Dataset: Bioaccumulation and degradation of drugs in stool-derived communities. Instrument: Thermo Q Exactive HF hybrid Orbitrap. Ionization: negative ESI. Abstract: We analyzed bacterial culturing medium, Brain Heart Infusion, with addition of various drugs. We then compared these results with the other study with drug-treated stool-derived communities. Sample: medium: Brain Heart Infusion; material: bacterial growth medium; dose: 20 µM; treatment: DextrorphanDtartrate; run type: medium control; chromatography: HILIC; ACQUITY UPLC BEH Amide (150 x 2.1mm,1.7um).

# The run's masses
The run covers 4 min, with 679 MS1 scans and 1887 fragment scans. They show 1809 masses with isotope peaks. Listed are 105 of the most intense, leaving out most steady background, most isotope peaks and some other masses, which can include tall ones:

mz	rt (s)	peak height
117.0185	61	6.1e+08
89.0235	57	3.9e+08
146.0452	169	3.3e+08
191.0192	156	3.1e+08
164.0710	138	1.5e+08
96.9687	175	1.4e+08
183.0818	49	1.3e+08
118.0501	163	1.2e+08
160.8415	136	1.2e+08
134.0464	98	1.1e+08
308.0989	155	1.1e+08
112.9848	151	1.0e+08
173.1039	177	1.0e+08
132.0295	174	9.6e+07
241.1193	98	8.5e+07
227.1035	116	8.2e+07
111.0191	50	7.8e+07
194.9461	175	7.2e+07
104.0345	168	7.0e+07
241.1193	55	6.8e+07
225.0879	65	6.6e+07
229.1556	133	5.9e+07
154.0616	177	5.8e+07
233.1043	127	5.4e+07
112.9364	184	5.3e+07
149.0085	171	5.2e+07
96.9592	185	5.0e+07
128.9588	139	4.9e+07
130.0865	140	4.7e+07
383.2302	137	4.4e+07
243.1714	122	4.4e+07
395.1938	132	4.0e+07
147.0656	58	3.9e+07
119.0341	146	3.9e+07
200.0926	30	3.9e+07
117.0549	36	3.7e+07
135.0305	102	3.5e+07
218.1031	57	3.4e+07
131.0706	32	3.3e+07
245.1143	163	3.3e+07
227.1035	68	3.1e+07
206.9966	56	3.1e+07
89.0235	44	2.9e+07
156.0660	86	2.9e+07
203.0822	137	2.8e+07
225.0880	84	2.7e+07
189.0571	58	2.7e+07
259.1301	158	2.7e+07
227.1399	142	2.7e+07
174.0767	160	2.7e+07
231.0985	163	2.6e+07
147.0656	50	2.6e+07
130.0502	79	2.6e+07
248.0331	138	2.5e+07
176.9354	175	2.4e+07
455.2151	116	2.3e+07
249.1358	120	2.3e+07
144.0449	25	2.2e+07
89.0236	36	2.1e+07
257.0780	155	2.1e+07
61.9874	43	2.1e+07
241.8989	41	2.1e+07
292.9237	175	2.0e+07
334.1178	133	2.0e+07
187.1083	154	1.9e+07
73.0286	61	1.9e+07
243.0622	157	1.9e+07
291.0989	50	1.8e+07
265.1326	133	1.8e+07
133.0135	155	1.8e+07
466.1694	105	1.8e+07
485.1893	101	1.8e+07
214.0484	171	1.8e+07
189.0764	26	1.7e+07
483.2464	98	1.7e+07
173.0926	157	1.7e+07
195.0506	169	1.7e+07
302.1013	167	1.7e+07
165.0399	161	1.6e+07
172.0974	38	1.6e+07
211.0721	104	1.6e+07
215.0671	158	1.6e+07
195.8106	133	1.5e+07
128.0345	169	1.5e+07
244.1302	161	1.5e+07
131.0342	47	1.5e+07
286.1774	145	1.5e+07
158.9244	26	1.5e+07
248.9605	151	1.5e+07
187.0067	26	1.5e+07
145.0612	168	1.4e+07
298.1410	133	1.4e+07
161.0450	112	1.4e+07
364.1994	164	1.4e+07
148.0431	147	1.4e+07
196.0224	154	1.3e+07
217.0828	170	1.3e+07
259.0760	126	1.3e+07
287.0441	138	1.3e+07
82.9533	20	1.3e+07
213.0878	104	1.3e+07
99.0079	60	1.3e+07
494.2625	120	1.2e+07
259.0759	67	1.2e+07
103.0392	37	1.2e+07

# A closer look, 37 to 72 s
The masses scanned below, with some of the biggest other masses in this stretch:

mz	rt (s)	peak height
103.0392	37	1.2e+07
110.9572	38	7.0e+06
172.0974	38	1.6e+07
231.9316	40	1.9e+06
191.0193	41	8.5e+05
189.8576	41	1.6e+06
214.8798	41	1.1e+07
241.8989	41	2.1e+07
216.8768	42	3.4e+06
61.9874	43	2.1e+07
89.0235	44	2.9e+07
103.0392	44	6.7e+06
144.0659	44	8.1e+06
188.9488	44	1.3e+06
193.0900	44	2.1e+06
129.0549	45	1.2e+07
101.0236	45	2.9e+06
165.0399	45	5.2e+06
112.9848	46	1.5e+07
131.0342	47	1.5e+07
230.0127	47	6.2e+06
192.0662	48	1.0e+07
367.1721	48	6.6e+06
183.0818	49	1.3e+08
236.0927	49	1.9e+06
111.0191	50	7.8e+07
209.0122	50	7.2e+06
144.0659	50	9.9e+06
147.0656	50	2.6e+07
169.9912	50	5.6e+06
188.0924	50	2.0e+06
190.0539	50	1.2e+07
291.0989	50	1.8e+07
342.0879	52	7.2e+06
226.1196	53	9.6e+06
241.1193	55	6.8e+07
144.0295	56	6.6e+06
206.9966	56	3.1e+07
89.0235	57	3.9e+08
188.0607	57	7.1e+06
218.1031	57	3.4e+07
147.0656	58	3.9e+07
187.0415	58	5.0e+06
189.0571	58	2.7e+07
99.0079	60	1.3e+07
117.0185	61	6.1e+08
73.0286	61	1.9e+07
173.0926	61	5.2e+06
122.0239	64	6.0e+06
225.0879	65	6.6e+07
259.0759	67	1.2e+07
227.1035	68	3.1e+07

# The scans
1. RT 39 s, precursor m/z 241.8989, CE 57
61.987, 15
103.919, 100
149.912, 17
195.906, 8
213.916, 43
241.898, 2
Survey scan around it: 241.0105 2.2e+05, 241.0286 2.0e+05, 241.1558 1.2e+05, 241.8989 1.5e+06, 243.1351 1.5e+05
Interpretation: Reads as inorganic or metal-containing ion.

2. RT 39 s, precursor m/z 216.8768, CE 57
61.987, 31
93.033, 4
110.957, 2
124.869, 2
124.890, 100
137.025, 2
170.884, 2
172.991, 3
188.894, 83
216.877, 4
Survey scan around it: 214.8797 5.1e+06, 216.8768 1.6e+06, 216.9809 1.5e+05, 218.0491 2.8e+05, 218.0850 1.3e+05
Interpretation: Reads as inorganic or metal-containing ion.

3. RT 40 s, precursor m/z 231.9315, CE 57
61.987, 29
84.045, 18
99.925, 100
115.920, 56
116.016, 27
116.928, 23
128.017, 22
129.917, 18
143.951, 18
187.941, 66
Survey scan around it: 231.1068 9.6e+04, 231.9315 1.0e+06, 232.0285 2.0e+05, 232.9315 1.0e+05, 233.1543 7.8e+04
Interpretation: Reads as inorganic or metal-containing ion.

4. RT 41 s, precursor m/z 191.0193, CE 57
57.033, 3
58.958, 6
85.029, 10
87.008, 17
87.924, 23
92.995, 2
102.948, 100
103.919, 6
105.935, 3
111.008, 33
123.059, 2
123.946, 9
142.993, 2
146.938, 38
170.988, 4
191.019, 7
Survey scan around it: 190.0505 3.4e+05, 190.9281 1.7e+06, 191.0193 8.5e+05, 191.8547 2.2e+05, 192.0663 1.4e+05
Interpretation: Composition C6H7O7-; not identified further. Much of the strong signal is not assigned to this ion. The spectrum may be mixed.

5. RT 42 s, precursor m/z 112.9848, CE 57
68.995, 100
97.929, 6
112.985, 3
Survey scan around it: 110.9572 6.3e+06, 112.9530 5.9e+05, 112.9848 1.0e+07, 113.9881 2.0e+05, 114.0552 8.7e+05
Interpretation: Likely Trifluoroacetic acid, O=C(O)C(F)(F)F (C2HF3O2, [M-H]-). Class: Carboxylic acids and derivatives.
Candidates for C2HF3O2 [M-H]-, with the chance of each:
- Trifluoroacetic acid, O=C(O)C(F)(F)F 0.82
- none of these 0.18
Peaks:
- 68.995: CF3-
- 112.985: C2F3O2- (precursor)

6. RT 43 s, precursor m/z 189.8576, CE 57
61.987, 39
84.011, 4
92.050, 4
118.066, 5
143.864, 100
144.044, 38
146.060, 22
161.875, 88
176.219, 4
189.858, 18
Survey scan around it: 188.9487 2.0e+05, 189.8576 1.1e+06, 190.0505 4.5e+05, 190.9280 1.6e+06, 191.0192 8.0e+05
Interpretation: Reads as inorganic or metal-containing ion. This scan alone may not settle the call.

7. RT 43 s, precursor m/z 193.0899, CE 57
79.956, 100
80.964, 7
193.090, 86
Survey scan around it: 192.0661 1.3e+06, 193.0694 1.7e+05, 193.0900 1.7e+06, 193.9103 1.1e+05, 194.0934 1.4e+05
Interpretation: C8H17O3S-; most likely C8H18O3S as [M-H]-. No structure assigned. Class: Organic sulfonic acids and derivatives.
Candidates for C8H18O3S [M-H]-, with the chance of each:
- octane-1-sulfonic acid, CCCCCCCCS(=O)(=O)O 0.48
- none of these 0.52
Peaks:
- 80.964: HO3S-
- 193.090: C8H17O3S- (precursor)

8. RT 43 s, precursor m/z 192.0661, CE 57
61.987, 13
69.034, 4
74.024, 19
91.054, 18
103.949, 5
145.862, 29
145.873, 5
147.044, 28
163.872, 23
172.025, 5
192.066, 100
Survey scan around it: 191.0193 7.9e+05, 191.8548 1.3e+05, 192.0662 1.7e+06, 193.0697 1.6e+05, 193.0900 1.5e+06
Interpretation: Composition C10H10NO3-; not identified further. Class: Carboxylic acids and derivatives.
Peaks:
- 69.034: C4H5O-
- 74.024: C2H4NO2-
- 91.054: C7H7-
- 147.044: C9H7O2-
- 192.066: C10H10NO3- (precursor)

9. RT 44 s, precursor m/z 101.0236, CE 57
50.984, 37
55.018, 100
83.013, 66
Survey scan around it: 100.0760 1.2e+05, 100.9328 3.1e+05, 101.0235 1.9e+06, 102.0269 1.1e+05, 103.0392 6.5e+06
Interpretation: Tentative composition C4H5O3-.
Peaks:
- 55.018: C3H3O-
- 83.013: C4H3O2-

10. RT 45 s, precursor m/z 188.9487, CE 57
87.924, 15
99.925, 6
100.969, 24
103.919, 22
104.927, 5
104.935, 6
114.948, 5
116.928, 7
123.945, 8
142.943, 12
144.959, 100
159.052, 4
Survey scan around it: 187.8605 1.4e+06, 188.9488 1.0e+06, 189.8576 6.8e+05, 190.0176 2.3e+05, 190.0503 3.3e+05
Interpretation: Reads as inorganic or metal-containing ion.

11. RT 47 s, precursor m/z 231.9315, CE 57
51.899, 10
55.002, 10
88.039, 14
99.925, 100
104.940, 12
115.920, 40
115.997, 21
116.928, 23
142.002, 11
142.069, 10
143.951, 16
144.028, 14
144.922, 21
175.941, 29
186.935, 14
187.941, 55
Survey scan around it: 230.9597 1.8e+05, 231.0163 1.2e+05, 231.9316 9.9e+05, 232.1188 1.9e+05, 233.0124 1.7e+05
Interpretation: Reads as inorganic or metal-containing ion.

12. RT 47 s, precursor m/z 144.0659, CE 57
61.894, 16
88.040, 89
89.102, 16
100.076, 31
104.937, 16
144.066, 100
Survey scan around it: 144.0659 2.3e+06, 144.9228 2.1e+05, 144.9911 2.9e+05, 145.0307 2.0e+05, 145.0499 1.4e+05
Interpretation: Tentatively N-Propionylalanine, CCC(=O)NC(C)C(=O)O (C6H11NO3, [M-H]-). Class: Carboxylic acids and derivatives.
Candidates for C6H11NO3 [M-H]-, with the chance of each:
- N-Propionylalanine, CCC(=O)NC(C)C(=O)O 0.56
- none of these 0.44
Peaks:
- 88.040: C3H6NO2-
- 100.076: C5H10NO-
- 144.066: C6H10NO3- (precursor)

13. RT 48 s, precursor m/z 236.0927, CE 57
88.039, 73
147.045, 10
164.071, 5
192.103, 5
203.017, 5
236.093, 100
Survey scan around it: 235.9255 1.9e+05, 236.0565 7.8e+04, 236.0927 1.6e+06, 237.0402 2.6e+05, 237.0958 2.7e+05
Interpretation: C12H14NO4-; most likely C12H15NO4 as [M-H]-. No structure assigned.
Candidates for C12H15NO4 [M-H]-, with the chance of each:
- 1-carboxyethylphenylalanine, CC(NC(Cc1ccccc1)C(=O)O)C(=O)O 0.13
- 2-[(2-methoxyacetyl)amino]-3-phenylpropanoic acid, COCC(=O)NC(Cc1ccccc1)C(=O)O 0.04
- none of these 0.83
Peaks:
- 88.039: C3H6NO2-
- 147.045: C9H7O2-
- 164.071: C9H10NO2-
- 192.103: C11H14NO2-
- 236.093: C12H14NO4- (precursor)

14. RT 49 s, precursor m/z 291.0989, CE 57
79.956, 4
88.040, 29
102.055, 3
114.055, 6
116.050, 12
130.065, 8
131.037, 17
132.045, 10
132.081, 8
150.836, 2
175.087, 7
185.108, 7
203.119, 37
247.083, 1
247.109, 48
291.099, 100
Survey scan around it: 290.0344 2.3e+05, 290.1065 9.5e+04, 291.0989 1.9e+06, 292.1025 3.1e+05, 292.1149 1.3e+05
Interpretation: Tentative composition C14H15N2O5-.
Peaks:
- 88.040: C3H6NO2-
- 102.055: C4H8NO2-
- 114.055: C5H8NO2-
- 116.050: C8H6N-
- 130.065: C9H8N-
- 132.045: C8H6NO-
- 132.081: C9H10N-
- 175.087: C10H11N2O-
- 185.108: C12H13N2-
- 203.119: C12H15N2O-
- 247.109: C13H15N2O3-
- 291.099: C14H15N2O5- (precursor)

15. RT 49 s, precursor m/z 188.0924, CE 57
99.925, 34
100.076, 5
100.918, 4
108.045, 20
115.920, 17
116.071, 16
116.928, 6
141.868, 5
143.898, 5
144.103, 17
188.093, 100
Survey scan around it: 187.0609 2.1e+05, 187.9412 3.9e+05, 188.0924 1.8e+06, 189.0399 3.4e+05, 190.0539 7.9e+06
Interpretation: C8H14NO4-; most likely C8H15NO4 as [M-H]-. No structure assigned.

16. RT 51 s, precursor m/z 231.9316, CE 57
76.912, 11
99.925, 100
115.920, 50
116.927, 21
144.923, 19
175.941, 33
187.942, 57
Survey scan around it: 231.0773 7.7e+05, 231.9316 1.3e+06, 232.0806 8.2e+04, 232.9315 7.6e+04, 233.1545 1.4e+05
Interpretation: Reads as inorganic or metal-containing ion.

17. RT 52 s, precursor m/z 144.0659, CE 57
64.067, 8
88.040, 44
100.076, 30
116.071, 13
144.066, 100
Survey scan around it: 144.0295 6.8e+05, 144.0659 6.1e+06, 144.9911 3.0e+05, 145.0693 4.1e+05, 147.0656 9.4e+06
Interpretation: C6H10NO3-; most likely C6H11NO3 as [M-H]-. No structure assigned.
Candidates for C6H11NO3 [M-H]-, with the chance of each:
- N-Propionylalanine, CCC(=O)NC(C)C(=O)O 0.14
- 2-formamido-3-methylbutanoic acid, CC(C)C(NC=O)C(=O)O 0.05
- none of these 0.81
Peaks:
- 88.040: C3H6NO2-
- 100.076: C5H10NO-
- 116.071: C5H10NO2-
- 144.066: C6H10NO3- (precursor)

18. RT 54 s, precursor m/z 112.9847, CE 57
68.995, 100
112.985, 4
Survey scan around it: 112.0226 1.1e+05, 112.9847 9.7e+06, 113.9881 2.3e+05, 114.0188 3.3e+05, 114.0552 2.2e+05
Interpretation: Likely Trifluoroacetic acid, O=C(O)C(F)(F)F (C2HF3O2, [M-H]-). Class: Carboxylic acids and derivatives. This scan alone may not settle the call.
Candidates for C2HF3O2 [M-H]-, with the chance of each:
- Trifluoroacetic acid, O=C(O)C(F)(F)F 0.77
- none of these 0.23
Peaks:
- 68.995: CF3-
- 112.985: C2F3O2- (precursor)

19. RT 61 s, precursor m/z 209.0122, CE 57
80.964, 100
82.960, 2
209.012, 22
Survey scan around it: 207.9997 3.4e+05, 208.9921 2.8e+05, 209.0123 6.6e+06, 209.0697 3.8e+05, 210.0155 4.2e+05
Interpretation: C6H9O6S-; most likely C6H10O6S as [M-H]-. No structure assigned.
Peaks:
- 80.964: HO3S-
- 209.012: C6H9O6S- (precursor)

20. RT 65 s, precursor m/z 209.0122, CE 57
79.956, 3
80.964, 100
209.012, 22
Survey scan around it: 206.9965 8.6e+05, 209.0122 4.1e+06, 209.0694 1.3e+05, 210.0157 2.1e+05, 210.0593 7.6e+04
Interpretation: C6H9O6S-; most likely C6H10O6S as [M-H]-. No structure assigned.
Peaks:
- 80.964: HO3S-
- 209.012: C6H9O6S- (precursor)

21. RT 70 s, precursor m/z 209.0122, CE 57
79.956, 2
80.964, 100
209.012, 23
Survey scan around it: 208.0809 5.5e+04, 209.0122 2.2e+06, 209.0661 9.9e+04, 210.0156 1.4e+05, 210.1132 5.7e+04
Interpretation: C6H9O6S-; most likely C6H10O6S as [M-H]-. No structure assigned.
Peaks:
- 80.964: HO3S-
- 209.012: C6H9O6S- (precursor)

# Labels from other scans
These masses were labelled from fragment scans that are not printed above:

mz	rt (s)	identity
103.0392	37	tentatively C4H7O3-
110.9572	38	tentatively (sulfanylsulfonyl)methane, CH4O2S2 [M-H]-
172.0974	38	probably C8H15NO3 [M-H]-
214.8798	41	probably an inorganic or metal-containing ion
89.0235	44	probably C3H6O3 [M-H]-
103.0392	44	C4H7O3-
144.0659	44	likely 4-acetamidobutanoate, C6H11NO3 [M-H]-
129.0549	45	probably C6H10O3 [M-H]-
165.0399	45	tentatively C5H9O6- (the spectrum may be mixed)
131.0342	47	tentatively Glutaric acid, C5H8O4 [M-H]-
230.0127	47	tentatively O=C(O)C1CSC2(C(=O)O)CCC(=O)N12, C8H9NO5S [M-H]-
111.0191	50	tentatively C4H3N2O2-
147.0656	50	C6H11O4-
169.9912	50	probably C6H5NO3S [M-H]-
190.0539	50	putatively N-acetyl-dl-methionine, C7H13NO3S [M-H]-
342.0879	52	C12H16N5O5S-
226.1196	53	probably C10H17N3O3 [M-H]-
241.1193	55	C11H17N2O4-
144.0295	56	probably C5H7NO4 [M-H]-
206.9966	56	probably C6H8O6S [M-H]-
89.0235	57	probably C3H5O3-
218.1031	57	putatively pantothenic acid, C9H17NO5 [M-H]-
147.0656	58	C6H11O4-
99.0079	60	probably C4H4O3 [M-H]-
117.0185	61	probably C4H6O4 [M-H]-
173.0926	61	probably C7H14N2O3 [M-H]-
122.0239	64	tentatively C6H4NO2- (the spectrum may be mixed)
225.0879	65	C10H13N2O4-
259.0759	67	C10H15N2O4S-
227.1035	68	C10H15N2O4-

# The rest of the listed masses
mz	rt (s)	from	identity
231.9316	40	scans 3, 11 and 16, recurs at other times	probably an inorganic or metal-containing ion (perhaps background, or a peak's tail)
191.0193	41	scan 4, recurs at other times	probably C6H7O7- (the spectrum may be mixed) (perhaps background, or a peak's tail)
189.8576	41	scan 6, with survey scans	probably an isotope peak of 187.8606
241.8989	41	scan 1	probably an inorganic or metal-containing ion
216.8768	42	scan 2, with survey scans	probably an isotope peak of 214.8798
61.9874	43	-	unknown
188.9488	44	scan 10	probably an inorganic or metal-containing ion
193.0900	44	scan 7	probably C8H18O3S [M-H]-
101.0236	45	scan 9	tentatively C4H5O3-
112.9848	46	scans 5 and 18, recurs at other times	likely Trifluoroacetic acid, C2HF3O2 [M-H]-, usually a lab contaminant (perhaps background, or a peak's tail)
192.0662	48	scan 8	C10H10NO3-
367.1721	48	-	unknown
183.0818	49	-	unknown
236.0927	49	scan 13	probably C12H15NO4 [M-H]-
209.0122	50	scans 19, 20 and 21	probably C6H10O6S [M-H]-
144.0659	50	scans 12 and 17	tentatively N-Propionylalanine, C6H11NO3 [M-H]-
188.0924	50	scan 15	probably C8H15NO4 [M-H]-
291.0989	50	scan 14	tentatively C14H15N2O5-
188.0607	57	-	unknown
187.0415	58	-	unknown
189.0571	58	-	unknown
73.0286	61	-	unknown